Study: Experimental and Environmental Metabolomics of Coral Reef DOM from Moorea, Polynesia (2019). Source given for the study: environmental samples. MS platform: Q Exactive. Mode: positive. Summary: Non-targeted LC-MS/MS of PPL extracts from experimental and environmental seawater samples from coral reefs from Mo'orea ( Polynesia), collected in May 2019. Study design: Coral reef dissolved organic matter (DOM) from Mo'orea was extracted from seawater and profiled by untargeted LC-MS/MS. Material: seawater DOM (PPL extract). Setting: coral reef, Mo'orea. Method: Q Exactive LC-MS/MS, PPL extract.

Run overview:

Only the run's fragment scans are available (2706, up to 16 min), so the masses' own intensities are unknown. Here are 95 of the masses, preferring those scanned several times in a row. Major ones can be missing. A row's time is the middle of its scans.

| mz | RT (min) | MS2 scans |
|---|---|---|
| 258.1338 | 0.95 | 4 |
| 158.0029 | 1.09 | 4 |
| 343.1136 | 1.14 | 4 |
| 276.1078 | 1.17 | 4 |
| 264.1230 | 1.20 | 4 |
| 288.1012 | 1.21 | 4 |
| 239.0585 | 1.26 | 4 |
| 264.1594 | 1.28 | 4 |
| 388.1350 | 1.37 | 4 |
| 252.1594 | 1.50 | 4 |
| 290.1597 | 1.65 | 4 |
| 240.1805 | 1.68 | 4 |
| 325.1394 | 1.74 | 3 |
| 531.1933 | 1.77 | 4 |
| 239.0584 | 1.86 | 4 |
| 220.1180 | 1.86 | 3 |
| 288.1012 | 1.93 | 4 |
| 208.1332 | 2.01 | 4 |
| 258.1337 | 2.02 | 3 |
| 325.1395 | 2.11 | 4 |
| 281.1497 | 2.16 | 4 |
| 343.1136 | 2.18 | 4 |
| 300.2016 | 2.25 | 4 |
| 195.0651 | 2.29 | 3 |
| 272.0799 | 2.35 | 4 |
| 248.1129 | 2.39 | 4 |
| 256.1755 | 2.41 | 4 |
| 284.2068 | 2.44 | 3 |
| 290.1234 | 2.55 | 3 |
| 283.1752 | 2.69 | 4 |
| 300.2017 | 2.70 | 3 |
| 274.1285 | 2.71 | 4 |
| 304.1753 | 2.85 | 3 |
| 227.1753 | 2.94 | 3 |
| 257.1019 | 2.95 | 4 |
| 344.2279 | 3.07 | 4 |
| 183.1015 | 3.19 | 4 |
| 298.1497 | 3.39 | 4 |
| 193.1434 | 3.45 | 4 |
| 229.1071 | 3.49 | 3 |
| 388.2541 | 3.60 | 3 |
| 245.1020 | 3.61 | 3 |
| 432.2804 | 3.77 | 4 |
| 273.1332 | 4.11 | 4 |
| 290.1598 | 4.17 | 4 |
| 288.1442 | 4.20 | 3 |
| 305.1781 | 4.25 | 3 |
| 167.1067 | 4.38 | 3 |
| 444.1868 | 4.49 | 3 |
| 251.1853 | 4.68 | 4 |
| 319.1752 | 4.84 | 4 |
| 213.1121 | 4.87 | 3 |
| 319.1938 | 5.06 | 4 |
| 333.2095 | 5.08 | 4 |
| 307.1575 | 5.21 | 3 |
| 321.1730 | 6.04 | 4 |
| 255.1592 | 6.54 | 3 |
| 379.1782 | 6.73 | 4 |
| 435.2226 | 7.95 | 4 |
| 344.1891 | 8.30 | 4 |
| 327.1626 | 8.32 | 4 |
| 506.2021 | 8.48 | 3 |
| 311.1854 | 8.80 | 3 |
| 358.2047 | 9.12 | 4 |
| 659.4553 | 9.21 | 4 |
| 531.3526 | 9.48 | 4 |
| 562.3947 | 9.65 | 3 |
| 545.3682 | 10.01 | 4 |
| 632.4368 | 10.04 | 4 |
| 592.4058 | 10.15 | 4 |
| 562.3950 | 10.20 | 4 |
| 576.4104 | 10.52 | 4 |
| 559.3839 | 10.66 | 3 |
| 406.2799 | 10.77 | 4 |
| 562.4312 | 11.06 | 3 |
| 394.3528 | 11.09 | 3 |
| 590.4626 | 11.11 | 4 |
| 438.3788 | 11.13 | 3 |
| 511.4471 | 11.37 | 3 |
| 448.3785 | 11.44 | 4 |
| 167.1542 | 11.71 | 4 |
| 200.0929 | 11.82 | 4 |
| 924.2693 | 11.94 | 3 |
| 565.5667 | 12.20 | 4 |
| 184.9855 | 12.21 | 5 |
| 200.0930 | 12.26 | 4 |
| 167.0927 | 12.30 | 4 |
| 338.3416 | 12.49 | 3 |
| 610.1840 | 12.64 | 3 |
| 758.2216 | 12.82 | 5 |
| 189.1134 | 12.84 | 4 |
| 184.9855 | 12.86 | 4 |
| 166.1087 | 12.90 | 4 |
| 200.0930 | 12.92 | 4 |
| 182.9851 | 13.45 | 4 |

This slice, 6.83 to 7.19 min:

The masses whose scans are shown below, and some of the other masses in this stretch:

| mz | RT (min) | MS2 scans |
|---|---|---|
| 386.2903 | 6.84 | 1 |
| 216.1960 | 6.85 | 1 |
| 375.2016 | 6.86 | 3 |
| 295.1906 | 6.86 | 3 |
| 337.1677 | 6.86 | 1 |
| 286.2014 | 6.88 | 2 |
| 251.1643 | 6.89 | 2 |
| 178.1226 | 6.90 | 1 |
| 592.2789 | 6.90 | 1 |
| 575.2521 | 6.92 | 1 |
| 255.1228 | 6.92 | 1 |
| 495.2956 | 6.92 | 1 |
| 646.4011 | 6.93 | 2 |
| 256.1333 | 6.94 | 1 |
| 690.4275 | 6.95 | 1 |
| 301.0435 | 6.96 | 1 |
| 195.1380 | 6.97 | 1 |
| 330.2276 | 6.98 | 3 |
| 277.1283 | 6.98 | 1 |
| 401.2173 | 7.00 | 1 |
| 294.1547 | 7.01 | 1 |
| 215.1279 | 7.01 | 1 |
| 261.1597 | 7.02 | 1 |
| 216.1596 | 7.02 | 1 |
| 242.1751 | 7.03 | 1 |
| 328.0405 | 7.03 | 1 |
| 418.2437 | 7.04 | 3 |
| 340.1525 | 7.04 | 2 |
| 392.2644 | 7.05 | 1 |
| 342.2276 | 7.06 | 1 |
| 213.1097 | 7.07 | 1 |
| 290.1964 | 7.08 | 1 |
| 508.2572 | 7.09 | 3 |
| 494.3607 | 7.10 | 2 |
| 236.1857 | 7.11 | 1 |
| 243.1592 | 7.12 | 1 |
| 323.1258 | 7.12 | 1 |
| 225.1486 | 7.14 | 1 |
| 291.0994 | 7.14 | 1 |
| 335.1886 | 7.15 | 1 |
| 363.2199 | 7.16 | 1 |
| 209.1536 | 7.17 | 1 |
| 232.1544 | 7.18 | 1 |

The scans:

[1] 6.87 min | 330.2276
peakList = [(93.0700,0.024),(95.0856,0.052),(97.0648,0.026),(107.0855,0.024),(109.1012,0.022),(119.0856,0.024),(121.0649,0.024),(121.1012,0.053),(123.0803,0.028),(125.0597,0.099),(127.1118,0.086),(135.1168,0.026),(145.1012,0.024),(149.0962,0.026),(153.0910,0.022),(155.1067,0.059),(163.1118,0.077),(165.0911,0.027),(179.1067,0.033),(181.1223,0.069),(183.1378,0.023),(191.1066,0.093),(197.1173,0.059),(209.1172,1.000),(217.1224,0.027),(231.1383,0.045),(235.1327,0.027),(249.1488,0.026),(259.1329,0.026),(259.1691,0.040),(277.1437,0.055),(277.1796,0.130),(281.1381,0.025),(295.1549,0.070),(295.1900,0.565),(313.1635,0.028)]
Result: C17H32NO5+; most likely C17H28O5 as [M+NH4]+. No structure assigned. Much of the strong signal is not assigned to this ion.

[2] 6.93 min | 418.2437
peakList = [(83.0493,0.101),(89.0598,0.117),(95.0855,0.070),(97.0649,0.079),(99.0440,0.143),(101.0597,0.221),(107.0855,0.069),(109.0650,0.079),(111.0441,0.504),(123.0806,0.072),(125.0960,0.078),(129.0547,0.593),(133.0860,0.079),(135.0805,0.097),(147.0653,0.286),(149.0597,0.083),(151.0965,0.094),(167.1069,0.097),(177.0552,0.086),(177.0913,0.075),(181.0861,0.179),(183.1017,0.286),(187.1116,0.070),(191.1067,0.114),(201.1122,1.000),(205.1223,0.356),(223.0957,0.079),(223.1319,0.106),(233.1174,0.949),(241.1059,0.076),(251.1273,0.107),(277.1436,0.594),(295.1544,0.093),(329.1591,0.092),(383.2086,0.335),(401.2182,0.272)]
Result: The ion is C20H36NO8+. A better scan would help confirm this.
Assigned peaks: 83.0493 = C5H7O+ | 89.0598 = C4H9O2+ | 95.0855 = C7H11+ | 97.0649 = C6H9O+ | 99.0440 = C5H7O2+ | 101.0597 = C5H9O2+ | 107.0855 = C8H11+ | 109.0650 = C7H9O+ | 111.0441 = C6H7O2+ | 123.0806 = C8H11O+ | 125.0960 = C8H13O+ | 129.0547 = C6H9O3+ | 133.0860 = C6H13O3+ | 135.0805 = C9H11O+ | 147.0653 = C6H11O4+ | 149.0597 = C9H9O2+ | 151.0965 = C6H15O4+ | 167.1069 = C10H15O2+ | 177.0552 = C10H9O3+ | 177.0913 = C11H13O2+ | 181.0861 = C10H13O3+ | 183.1017 = C10H15O3+ | 187.1116 = C13H15O+ | 191.1067 = C12H15O2+ | 201.1122 = C10H17O4+ | 205.1223 = C13H17O2+ | 223.0957 = C12H15O4+ | 329.1591 = C16H25O7+ (C4H11NO lost) | 401.2182 = C20H33O8+ (NH3 lost)

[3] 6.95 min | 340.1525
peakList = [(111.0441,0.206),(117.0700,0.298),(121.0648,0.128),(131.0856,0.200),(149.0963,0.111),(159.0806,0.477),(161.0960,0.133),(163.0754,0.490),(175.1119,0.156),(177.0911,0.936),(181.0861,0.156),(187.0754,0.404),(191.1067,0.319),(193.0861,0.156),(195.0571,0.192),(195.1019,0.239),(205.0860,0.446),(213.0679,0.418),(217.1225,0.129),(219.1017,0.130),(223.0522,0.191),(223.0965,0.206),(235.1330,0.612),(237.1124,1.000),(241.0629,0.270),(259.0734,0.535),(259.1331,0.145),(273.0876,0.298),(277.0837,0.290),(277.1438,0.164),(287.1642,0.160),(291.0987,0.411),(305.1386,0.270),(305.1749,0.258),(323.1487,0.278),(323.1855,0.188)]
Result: Best ion formula, uncertain: C14H27ClNO6+.
Assigned peaks: 111.0441 = C6H7O2+ | 117.0700 = C9H9+ | 121.0648 = C8H9O+ | 131.0856 = C10H11+ | 149.0963 = C10H13O+ | 159.0806 = C11H11O+ | 161.0960 = C11H13O+ | 163.0754 = C10H11O2+ | 175.1119 = C12H15O+ | 177.0911 = C11H13O2+ | 181.0861 = C10H13O3+ | 187.0754 = C12H11O2+ | 191.1067 = C12H15O2+ | 193.0861 = C11H13O3+ | 195.0571 = C11H12ClO+ | 195.1019 = C11H15O3+ | 213.0679 = C11H14ClO2+ | 223.0522 = C12H12ClO2+ | 235.1330 = C14H19O3+ | 241.0629 = C12H14ClO3+ | 259.0734 = C12H16ClO4+ | 277.0837 = C12H18ClO5+ | 291.0987 = C13H20ClO5+

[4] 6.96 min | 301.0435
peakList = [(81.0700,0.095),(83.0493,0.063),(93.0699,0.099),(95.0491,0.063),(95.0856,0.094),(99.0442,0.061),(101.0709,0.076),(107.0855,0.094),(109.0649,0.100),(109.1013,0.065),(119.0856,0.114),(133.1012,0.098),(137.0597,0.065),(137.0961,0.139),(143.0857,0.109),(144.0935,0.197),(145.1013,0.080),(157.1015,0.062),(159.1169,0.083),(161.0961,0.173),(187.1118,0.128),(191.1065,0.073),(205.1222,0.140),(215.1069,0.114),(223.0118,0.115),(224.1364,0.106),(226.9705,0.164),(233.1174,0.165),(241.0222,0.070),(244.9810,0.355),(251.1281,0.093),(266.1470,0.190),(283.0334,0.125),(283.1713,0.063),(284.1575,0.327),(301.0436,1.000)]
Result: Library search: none. No formula scored well. Mass differences fit H2O to 283.0334, C4H8 to 244.9810, C2H4O2 to 241.0222. By mass alone: 137.0597 C8H9O2+, 101.0709 C4H9N2O+, 99.0442 C5H7O2+, 95.0856 C7H11+, 95.0491 C6H7O+, 93.0699 C7H9+, 83.0493 C5H7O+, 81.0700 C6H9+.

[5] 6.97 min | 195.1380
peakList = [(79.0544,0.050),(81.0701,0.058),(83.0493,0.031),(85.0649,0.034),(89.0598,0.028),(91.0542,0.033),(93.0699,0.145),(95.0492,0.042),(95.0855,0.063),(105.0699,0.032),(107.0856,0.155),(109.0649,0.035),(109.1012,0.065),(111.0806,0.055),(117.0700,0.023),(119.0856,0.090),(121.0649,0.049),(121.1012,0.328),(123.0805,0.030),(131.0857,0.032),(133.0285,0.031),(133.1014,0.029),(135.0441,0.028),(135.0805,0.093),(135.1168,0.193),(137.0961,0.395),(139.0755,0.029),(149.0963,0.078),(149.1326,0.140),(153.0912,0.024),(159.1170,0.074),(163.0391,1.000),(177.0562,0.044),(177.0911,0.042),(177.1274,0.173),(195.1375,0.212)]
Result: The ion is C12H19O2+.
Assigned peaks: 79.0544 = C6H7+ | 81.0701 = C6H9+ | 93.0699 = C7H9+ | 95.0492 = C6H7O+ | 95.0855 = C7H11+ | 107.0856 = C8H11+ (C4H8O2 lost) | 109.1012 = C8H13+ (C4H6O2 lost) | 111.0806 = C7H11O+ (C5H8O lost) | 119.0856 = C9H11+ (C3H8O2 lost) | 121.0649 = C8H9O+ (C4H10O lost) | 135.0805 = C9H11O+ (C3H8O lost) | 135.1168 = C10H15+ (C2H4O2 lost) | 137.0961 = C9H13O+ (C3H6O lost) | 149.0963 = C10H13O+ (C2H6O lost) | 149.1326 = C11H17+ (CH2O2 lost) | 159.1170 = C12H15+ (2 H2O lost) | 177.1274 = C12H17O+ (H2O lost) | 195.1375 = C12H19O2+ (precursor)

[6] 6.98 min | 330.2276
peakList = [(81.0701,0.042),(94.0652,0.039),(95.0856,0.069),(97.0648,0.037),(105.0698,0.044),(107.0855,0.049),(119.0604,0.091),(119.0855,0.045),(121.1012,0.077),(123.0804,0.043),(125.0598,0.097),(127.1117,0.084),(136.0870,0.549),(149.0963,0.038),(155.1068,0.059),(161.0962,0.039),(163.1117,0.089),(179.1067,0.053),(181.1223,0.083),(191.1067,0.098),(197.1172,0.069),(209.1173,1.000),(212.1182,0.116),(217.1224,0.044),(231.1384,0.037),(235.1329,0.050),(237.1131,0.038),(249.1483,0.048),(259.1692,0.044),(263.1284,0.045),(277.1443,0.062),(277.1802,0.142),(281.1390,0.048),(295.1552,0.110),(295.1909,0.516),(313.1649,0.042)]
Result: C17H32NO5+; most likely C17H28O5 as [M+NH4]+. No structure assigned.

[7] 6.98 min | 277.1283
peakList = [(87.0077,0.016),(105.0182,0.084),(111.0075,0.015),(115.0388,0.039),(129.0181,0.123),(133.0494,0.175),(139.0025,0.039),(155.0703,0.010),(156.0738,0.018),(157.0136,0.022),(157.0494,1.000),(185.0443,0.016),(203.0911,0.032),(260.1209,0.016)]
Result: Triethyl citrate, C12H20O7, [M+H]+, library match (level 2). SMILES CCOC(=O)CC(O)(CC(=O)OCC)C(=O)OCC.
Assigned peaks: 87.0077 = C3H3O3+ | 105.0182 = C3H5O4+ | 111.0075 = C5H3O3+ | 115.0388 = C5H7O3+ | 129.0181 = C5H5O4+ | 133.0494 = C5H9O4+ | 157.0494 = C7H9O4+ | 203.0911 = C9H15O5+ (C3H6O2 lost)

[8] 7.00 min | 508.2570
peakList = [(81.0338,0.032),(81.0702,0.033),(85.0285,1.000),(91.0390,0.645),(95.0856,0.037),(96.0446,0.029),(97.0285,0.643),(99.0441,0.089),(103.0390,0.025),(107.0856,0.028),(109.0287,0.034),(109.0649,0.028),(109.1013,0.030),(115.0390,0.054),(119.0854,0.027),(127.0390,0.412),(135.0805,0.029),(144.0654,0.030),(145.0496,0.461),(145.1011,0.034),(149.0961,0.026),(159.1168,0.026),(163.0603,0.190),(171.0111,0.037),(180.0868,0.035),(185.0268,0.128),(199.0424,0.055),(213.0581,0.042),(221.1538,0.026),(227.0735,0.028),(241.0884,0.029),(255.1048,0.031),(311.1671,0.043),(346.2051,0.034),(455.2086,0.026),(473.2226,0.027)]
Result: C23H42NO9S+; most likely C23H38O9S as [M+NH4]+. No structure assigned.
Assigned peaks: 85.0285 = C4H5O2+ | 91.0390 = C3H7O3+ | 97.0285 = C5H5O2+ | 99.0441 = C5H7O2+ | 115.0390 = C5H7O3+ | 127.0390 = C6H7O3+ | 145.0496 = C6H9O4+ | 163.0603 = C6H11O5+ | 185.0268 = C8H9O3S+ | 199.0424 = C9H11O3S+ | 213.0581 = C10H13O3S+ | 311.1671 = C17H27O3S+
Structure candidates for C23H38O9S [M+NH4]+, most likely first: O=S(=O)(O)c1ccc(CCCCCCCCCCCOC2OC(CO)C(O)C(O)C2O)cc1 (in silico) 0.16 | other 0.84

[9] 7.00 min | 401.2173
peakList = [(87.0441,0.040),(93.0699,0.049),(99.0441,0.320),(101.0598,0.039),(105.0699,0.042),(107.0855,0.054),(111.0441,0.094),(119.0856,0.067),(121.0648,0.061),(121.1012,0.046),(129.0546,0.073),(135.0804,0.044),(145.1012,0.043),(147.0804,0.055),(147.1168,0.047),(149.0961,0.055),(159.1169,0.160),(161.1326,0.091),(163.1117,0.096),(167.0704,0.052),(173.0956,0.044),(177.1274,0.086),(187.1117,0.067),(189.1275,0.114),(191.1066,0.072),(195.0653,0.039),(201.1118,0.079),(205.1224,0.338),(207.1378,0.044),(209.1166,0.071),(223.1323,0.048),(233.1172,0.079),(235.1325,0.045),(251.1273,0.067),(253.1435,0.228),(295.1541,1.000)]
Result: C20H33O8+; most likely C20H32O8 as [M+H]+. No structure assigned.
Assigned peaks: 93.0699 = C7H9+ | 99.0441 = C5H7O2+ | 105.0699 = C8H9+ | 107.0855 = C8H11+ | 111.0441 = C6H7O2+ | 119.0856 = C9H11+ | 121.0648 = C8H9O+ | 129.0546 = C6H9O3+ | 135.0804 = C9H11O+ | 145.1012 = C11H13+ | 147.0804 = C10H11O+ | 147.1168 = C11H15+ | 149.0961 = C10H13O+ | 159.1169 = C12H15+ | 161.1326 = C12H17+ | 163.1117 = C11H15O+ | 167.0704 = C9H11O3+ | 173.0956 = C12H13O+ | 177.1274 = C12H17O+ | 187.1117 = C13H15O+ | 189.1275 = C13H17O+ | 191.1066 = C12H15O2+ | 201.1118 = C10H17O4+ | 205.1224 = C13H17O2+ | 207.1378 = C13H19O2+ | 209.1166 = C12H17O3+ | 223.1323 = C13H19O3+ | 235.1325 = C14H19O3+ | 251.1273 = C14H19O4+ | 253.1435 = C14H21O4+ | 295.1541 = C16H23O5+

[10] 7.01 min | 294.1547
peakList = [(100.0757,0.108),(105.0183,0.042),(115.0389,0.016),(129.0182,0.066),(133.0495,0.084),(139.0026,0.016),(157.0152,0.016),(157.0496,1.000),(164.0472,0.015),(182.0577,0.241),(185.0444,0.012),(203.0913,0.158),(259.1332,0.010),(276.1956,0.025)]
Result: Comes out with scan 7, and together they fit one molecule, C12H20O7, as [M+H]+ there and [M+NH4]+ here. Likely Triethyl citrate, CCOC(=O)CC(O)(CC(=O)OCC)C(=O)OCC (C12H20O7, [M+NH4]+).
Assigned peaks: 105.0183 = C3H5O4+ | 129.0182 = C5H5O4+ | 133.0495 = C5H9O4+ | 157.0496 = C7H9O4+ | 182.0577 = C9H10O4+• | 203.0913 = C9H15O5+ (C3H9NO2 lost)
Structure candidates for C12H20O7 [M+NH4]+, most likely first: Triethyl citrate, CCOC(=O)CC(O)(CC(=O)OCC)C(=O)OCC 0.87 | other 0.13

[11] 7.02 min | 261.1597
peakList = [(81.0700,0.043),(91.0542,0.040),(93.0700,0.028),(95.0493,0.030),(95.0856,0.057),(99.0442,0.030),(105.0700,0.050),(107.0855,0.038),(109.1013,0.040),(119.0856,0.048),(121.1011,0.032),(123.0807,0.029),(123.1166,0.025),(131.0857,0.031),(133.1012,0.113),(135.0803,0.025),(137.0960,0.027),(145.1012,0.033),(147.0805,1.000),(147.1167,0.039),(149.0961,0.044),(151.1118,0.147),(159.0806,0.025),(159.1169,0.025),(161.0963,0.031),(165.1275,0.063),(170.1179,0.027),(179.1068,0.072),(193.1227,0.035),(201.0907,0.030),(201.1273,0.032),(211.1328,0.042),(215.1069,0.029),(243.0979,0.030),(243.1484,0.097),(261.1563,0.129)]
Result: C15H21N2O2+; most likely C15H20N2O2 as [M+H]+. No structure assigned.
Assigned peaks: 81.0700 = C6H9+ | 95.0856 = C7H11+ | 105.0700 = C8H9+ | 109.1013 = C8H13+ | 119.0856 = C9H11+ | 133.1012 = C10H13+ | 147.0805 = C10H11O+ | 149.0961 = C10H13O+ | 151.1118 = C10H15O+ | 165.1275 = C11H17O+ (C4H4N2O lost) | 179.1068 = C11H15O2+ (C4H6N2 lost) | 243.1484 = C15H19N2O+ (H2O lost)
Structure candidates for C15H20N2O2 [M+H]+, most likely first: N-(2-oxopiperidin-3-yl)-4-propan-2-ylbenzamide, CC(C)c1ccc(C(=O)NC2CCCNC2=O)cc1 0.30 | N-(2-oxopiperidin-3-yl)-4-propylbenzamide, CCCc1ccc(C(=O)NC2CCCNC2=O)cc1 0.05 | other 0.65

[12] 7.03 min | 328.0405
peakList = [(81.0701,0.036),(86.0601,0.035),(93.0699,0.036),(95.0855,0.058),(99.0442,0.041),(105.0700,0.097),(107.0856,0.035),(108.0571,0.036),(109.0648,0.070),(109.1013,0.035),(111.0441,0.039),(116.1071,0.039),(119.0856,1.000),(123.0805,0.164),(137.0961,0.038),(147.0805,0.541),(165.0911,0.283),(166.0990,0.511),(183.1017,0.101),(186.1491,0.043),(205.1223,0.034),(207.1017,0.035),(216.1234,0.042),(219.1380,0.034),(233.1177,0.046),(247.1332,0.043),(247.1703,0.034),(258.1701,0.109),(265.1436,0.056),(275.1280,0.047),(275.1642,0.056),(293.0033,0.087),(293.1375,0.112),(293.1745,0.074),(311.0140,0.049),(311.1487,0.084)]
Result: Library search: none. Formula candidates: C14H15ClNO4S+, score 0.35. By mass alone: 123.0805 C8H11O+, 119.0856 C9H11+, 109.0648 C7H9O+, 105.0700 C8H9+, 95.0855 C7H11+.

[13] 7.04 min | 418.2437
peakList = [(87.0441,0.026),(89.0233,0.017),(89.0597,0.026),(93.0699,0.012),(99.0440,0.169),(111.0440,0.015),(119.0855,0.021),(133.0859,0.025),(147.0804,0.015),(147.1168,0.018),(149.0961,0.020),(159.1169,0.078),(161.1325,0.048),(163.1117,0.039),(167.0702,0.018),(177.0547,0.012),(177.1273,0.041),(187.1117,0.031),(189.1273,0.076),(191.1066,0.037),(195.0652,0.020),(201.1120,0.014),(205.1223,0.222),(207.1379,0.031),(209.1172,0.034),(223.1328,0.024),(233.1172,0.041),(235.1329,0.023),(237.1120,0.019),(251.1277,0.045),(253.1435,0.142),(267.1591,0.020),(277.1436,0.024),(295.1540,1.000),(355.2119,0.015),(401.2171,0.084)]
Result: The ion is C20H36NO8+. Much of the strong signal is not assigned to this ion.

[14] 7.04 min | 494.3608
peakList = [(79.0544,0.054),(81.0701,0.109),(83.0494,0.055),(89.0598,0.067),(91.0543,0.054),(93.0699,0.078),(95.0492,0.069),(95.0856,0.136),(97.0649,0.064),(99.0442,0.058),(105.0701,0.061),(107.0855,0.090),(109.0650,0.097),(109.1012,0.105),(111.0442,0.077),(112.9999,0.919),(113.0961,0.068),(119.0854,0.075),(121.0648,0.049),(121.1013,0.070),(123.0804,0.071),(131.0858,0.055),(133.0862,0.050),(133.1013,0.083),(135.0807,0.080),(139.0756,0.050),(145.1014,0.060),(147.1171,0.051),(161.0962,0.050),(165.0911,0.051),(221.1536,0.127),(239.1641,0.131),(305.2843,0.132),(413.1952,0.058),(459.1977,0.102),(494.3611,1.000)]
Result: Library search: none. Formula candidates: C25H53NO6P+, score 0.59. If right, neutral C25H52NO6P, [M+H]+. If C25H53NO6P+: fragment formulas: 239.1641 C14H23O3+, 221.1536 C14H21O2+, 165.0911 C10H13O2+, 161.0962 C11H13O+, 147.1171 C11H15+, 145.1014 C11H13+, 139.0756 C8H11O2+, 135.0807 C9H11O+, 133.1013 C10H13+, 131.0858 C10H11+, 123.0804 C8H11O+, 121.0648 C8H9O+, 119.0854 C9H11+, 113.0961 C7H13O+, 112.9999 CH6O4P+, 111.0442 C6H7O2+, 109.1012 C8H13+, 109.0650 C7H9O+, 107.0855 C8H11+, 105.0701 C8H9+, 99.0442 C5H7O2+, 97.0649 C6H9O+, 95.0856 C7H11+, 95.0492 C6H7O+, 93.0699 C7H9+, 91.0543 C7H7+, 83.0494 C5H7O+, 81.0701 C6H9+, 79.0544 C6H7+.

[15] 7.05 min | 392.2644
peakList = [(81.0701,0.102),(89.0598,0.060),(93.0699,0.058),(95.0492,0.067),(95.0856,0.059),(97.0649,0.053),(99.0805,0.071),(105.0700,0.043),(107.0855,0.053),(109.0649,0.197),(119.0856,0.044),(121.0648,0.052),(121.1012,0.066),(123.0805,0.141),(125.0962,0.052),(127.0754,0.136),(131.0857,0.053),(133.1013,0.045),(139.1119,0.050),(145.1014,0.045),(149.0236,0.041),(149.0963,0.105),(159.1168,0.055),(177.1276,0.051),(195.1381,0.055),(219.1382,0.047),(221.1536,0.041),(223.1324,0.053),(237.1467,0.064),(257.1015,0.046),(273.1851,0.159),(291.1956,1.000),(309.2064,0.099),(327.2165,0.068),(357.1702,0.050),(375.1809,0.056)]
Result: C19H38NO7+; most likely C19H34O7 as [M+NH4]+. No structure assigned.
Assigned peaks: 81.0701 = C6H9+ | 89.0598 = C4H9O2+ | 93.0699 = C7H9+ | 95.0492 = C6H7O+ | 95.0856 = C7H11+ | 97.0649 = C6H9O+ | 99.0805 = C6H11O+ | 105.0700 = C8H9+ | 107.0855 = C8H11+ | 109.0649 = C7H9O+ | 119.0856 = C9H11+ | 121.0648 = C8H9O+ | 123.0805 = C8H11O+ | 125.0962 = C8H13O+ | 127.0754 = C7H11O2+ | 131.0857 = C10H11+ | 133.1013 = C10H13+ | 139.1119 = C9H15O+ | 145.1014 = C11H13+ | 149.0236 = C8H5O3+ | 149.0963 = C10H13O+ | 159.1168 = C12H15+ | 177.1276 = C12H17O+ | 195.1381 = C12H19O2+ | 273.1851 = C18H25O2+ | 291.1956 = C18H27O3+ | 309.2064 = C18H29O4+ | 327.2165 = C18H31O5+

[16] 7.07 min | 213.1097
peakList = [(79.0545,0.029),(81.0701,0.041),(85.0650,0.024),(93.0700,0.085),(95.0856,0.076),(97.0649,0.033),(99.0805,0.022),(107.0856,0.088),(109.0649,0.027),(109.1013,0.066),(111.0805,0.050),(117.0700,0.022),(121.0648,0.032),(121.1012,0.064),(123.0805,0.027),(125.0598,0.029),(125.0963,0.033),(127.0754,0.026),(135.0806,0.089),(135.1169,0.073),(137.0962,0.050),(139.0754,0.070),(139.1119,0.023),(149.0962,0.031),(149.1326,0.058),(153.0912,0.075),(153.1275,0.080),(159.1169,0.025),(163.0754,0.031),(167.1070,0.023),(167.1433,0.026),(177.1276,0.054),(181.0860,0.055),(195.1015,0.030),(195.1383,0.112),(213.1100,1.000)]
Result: Best ion formula, uncertain: C9H18NaO4+.
Assigned peaks: 79.0545 = C6H7+ | 81.0701 = C6H9+ | 85.0650 = C5H9O+ | 93.0700 = C7H9+ | 95.0856 = C7H11+ | 97.0649 = C6H9O+ | 99.0805 = C6H11O+ | 107.0856 = C8H11+ | 109.0649 = C7H9O+ | 109.1013 = C8H13+ | 111.0805 = C7H11O+ | 117.0700 = C9H9+ | 121.0648 = C8H9O+ | 123.0805 = C8H11O+ | 125.0598 = C7H9O2+ | 125.0963 = C8H13O+ | 127.0754 = C7H11O2+ | 135.0806 = C9H11O+ | 137.0962 = C9H13O+ | 139.0754 = C8H11O2+ | 139.1119 = C9H15O+ | 153.0912 = C9H13O2+ | 213.1100 = C9H18NaO4+ (precursor)

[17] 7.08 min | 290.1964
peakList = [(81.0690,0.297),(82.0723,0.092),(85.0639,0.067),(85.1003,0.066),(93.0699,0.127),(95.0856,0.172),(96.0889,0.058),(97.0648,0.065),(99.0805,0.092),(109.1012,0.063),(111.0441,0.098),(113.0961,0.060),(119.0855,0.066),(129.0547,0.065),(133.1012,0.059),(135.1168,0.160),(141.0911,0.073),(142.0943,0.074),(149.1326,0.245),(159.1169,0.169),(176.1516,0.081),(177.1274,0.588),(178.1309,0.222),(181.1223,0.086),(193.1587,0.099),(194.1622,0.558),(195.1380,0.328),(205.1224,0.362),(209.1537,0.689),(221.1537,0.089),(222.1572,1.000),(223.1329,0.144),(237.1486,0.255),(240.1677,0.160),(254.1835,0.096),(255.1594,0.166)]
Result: The ion is C14H28NO5+. Another ion of the same compound would help confirm this.
Assigned peaks: 81.0690 = C6H9+ | 85.0639 = C5H9O+ | 85.1003 = C6H13+ | 93.0699 = C7H9+ | 95.0856 = C7H11+ | 97.0648 = C6H9O+ | 99.0805 = C6H11O+ | 109.1012 = C8H13+ | 111.0441 = C6H7O2+ | 113.0961 = C7H13O+ | 119.0855 = C9H11+ | 129.0547 = C6H9O3+ | 133.1012 = C10H13+ | 135.1168 = C10H15+ | 141.0911 = C8H13O2+ | 149.1326 = C11H17+ | 159.1169 = C12H15+ | 177.1274 = C12H17O+ | 181.1223 = C11H17O2+ | 193.1587 = C13H21O+ | 195.1380 = C12H19O2+ | 205.1224 = C13H17O2+ | 209.1537 = C13H21O2+ | 223.1329 = C13H19O3+ | 237.1486 = C14H21O3+ (2 H2O + NH3 lost) | 255.1594 = C14H23O4+ (H2O + NH3 lost)

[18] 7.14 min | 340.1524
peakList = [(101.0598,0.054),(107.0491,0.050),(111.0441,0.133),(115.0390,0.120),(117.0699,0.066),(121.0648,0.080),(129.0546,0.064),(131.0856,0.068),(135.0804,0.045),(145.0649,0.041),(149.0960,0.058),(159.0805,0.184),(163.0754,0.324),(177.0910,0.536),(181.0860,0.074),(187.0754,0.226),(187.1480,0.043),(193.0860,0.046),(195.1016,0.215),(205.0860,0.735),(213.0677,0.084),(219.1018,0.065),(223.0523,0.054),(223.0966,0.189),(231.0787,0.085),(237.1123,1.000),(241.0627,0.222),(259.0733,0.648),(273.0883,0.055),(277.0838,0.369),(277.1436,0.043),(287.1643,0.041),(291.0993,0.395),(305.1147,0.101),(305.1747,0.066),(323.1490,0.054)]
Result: Best ion formula, uncertain: C14H27ClNO6+.
Assigned peaks: 101.0598 = C5H9O2+ | 107.0491 = C7H7O+ | 111.0441 = C6H7O2+ | 115.0390 = C5H7O3+ | 117.0699 = C9H9+ | 121.0648 = C8H9O+ | 129.0546 = C6H9O3+ | 131.0856 = C10H11+ | 135.0804 = C9H11O+ | 145.0649 = C10H9O+ | 149.0960 = C10H13O+ | 159.0805 = C11H11O+ | 163.0754 = C10H11O2+ | 177.0910 = C11H13O2+ | 181.0860 = C10H13O3+ | 187.0754 = C12H11O2+ | 193.0860 = C11H13O3+ | 195.1016 = C11H15O3+ | 213.0677 = C11H14ClO2+ | 223.0523 = C12H12ClO2+ | 231.0787 = C11H16ClO3+ | 241.0627 = C12H14ClO3+ | 259.0733 = C12H16ClO4+ | 273.0883 = C13H18ClO4+ | 277.0838 = C12H18ClO5+ | 291.0993 = C13H20ClO5+ | 305.1147 = C14H22ClO5+ (H2O + NH3 lost)

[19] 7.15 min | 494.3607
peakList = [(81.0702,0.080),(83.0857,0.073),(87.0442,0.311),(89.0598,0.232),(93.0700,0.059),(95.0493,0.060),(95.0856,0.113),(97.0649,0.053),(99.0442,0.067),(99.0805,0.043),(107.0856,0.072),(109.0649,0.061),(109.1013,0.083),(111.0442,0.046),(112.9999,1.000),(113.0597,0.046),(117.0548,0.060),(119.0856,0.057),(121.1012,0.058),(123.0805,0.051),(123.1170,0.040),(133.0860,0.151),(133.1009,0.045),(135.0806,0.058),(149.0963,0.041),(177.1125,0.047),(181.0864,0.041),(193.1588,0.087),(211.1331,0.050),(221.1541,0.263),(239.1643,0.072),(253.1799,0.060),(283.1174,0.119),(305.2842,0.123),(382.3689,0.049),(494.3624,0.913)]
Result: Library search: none. Formula candidates: C25H53NO6P+, score 0.64. If right, neutral C25H52NO6P, [M+H]+. If C25H53NO6P+: fragment formulas: 382.3689 C24H48NO2+, 253.1799 C15H25O3+, 239.1643 C14H23O3+, 221.1541 C14H21O2+, 211.1331 C12H19O3+, 193.1588 C13H21O+, 181.0864 C10H13O3+, 149.0963 C10H13O+, 135.0806 C9H11O+, 133.1009 C10H13+, 123.0805 C8H11O+, 119.0856 C9H11+, 117.0548 C5H9O3+, 113.0597 C6H9O2+, 112.9999 CH6O4P+, 111.0442 C6H7O2+, 109.1013 C8H13+, 109.0649 C7H9O+, 107.0856 C8H11+, 99.0805 C6H11O+, 99.0442 C5H7O2+, 97.0649 C6H9O+, 95.0856 C7H11+, 95.0493 C6H7O+, 93.0700 C7H9+, 87.0442 C4H7O2+, 83.0857 C6H11+, 81.0702 C6H9+.

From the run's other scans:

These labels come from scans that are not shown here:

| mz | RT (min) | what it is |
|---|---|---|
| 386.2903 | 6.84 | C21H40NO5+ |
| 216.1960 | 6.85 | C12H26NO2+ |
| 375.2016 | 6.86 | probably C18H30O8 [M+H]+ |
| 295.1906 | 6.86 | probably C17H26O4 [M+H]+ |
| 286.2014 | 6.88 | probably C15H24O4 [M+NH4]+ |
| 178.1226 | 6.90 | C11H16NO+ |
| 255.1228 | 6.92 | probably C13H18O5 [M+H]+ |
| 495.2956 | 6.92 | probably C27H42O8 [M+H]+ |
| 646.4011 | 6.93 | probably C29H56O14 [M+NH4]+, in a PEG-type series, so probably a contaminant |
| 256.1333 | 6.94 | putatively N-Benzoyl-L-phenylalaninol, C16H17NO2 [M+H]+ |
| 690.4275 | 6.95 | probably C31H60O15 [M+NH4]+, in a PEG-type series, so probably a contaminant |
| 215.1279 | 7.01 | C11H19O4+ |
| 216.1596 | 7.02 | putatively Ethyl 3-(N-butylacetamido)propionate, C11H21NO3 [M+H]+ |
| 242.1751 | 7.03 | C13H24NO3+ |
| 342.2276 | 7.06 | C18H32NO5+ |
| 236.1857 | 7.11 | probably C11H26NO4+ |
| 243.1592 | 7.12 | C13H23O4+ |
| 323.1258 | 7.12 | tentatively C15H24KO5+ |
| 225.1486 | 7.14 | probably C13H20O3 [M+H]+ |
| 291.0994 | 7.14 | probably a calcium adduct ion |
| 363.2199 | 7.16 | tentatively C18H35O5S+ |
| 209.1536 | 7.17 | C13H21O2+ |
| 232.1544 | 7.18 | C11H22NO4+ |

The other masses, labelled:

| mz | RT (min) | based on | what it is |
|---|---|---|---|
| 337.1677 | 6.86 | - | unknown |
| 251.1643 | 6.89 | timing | probably [M+H-H2O]+ of the molecule that gives 286.2014 (C15H24O4) |
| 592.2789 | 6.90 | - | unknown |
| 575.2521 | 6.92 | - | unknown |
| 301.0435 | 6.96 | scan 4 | unknown |
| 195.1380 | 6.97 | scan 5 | C12H19O2+ |
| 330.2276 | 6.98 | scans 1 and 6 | probably C17H28O5 [M+NH4]+ (the spectrum may be mixed) |
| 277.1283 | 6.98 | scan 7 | putatively Triethyl citrate, C12H20O7 [M+H]+, usually a lab contaminant |
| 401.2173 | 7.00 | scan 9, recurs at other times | probably C20H32O8 [M+H]+ (perhaps background, or a peak's tail) |
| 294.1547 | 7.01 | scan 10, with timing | probably [M+NH4]+ of the molecule that gives 277.1283 (putatively Triethyl citrate), usually a lab contaminant |
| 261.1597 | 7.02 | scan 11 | probably C15H20N2O2 [M+H]+ |
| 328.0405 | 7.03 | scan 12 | unknown |
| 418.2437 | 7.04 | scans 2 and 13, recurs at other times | probably C20H36NO8+ (perhaps background, or a peak's tail) |
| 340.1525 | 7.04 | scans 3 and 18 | tentatively C14H27ClNO6+ |
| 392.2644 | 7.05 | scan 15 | probably C19H34O7 [M+NH4]+ |
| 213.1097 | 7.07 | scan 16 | tentatively C9H18NaO4+ |
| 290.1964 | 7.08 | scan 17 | probably C14H28NO5+ |
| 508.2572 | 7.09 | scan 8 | probably C23H38O9S [M+NH4]+ |
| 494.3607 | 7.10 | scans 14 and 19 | unknown |
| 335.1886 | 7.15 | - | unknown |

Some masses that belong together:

- At 6.88 min, 2 masses probably come from one molecule, C15H24O4: 286.2014 [M+NH4]+ and 251.1643 [M+H-H2O]+.
- At 6.98 min, 2 masses probably come from one molecule, putatively Triethyl citrate (C12H20O7), usually a lab contaminant: 277.1283 [M+H]+ and 294.1547 [M+NH4]+.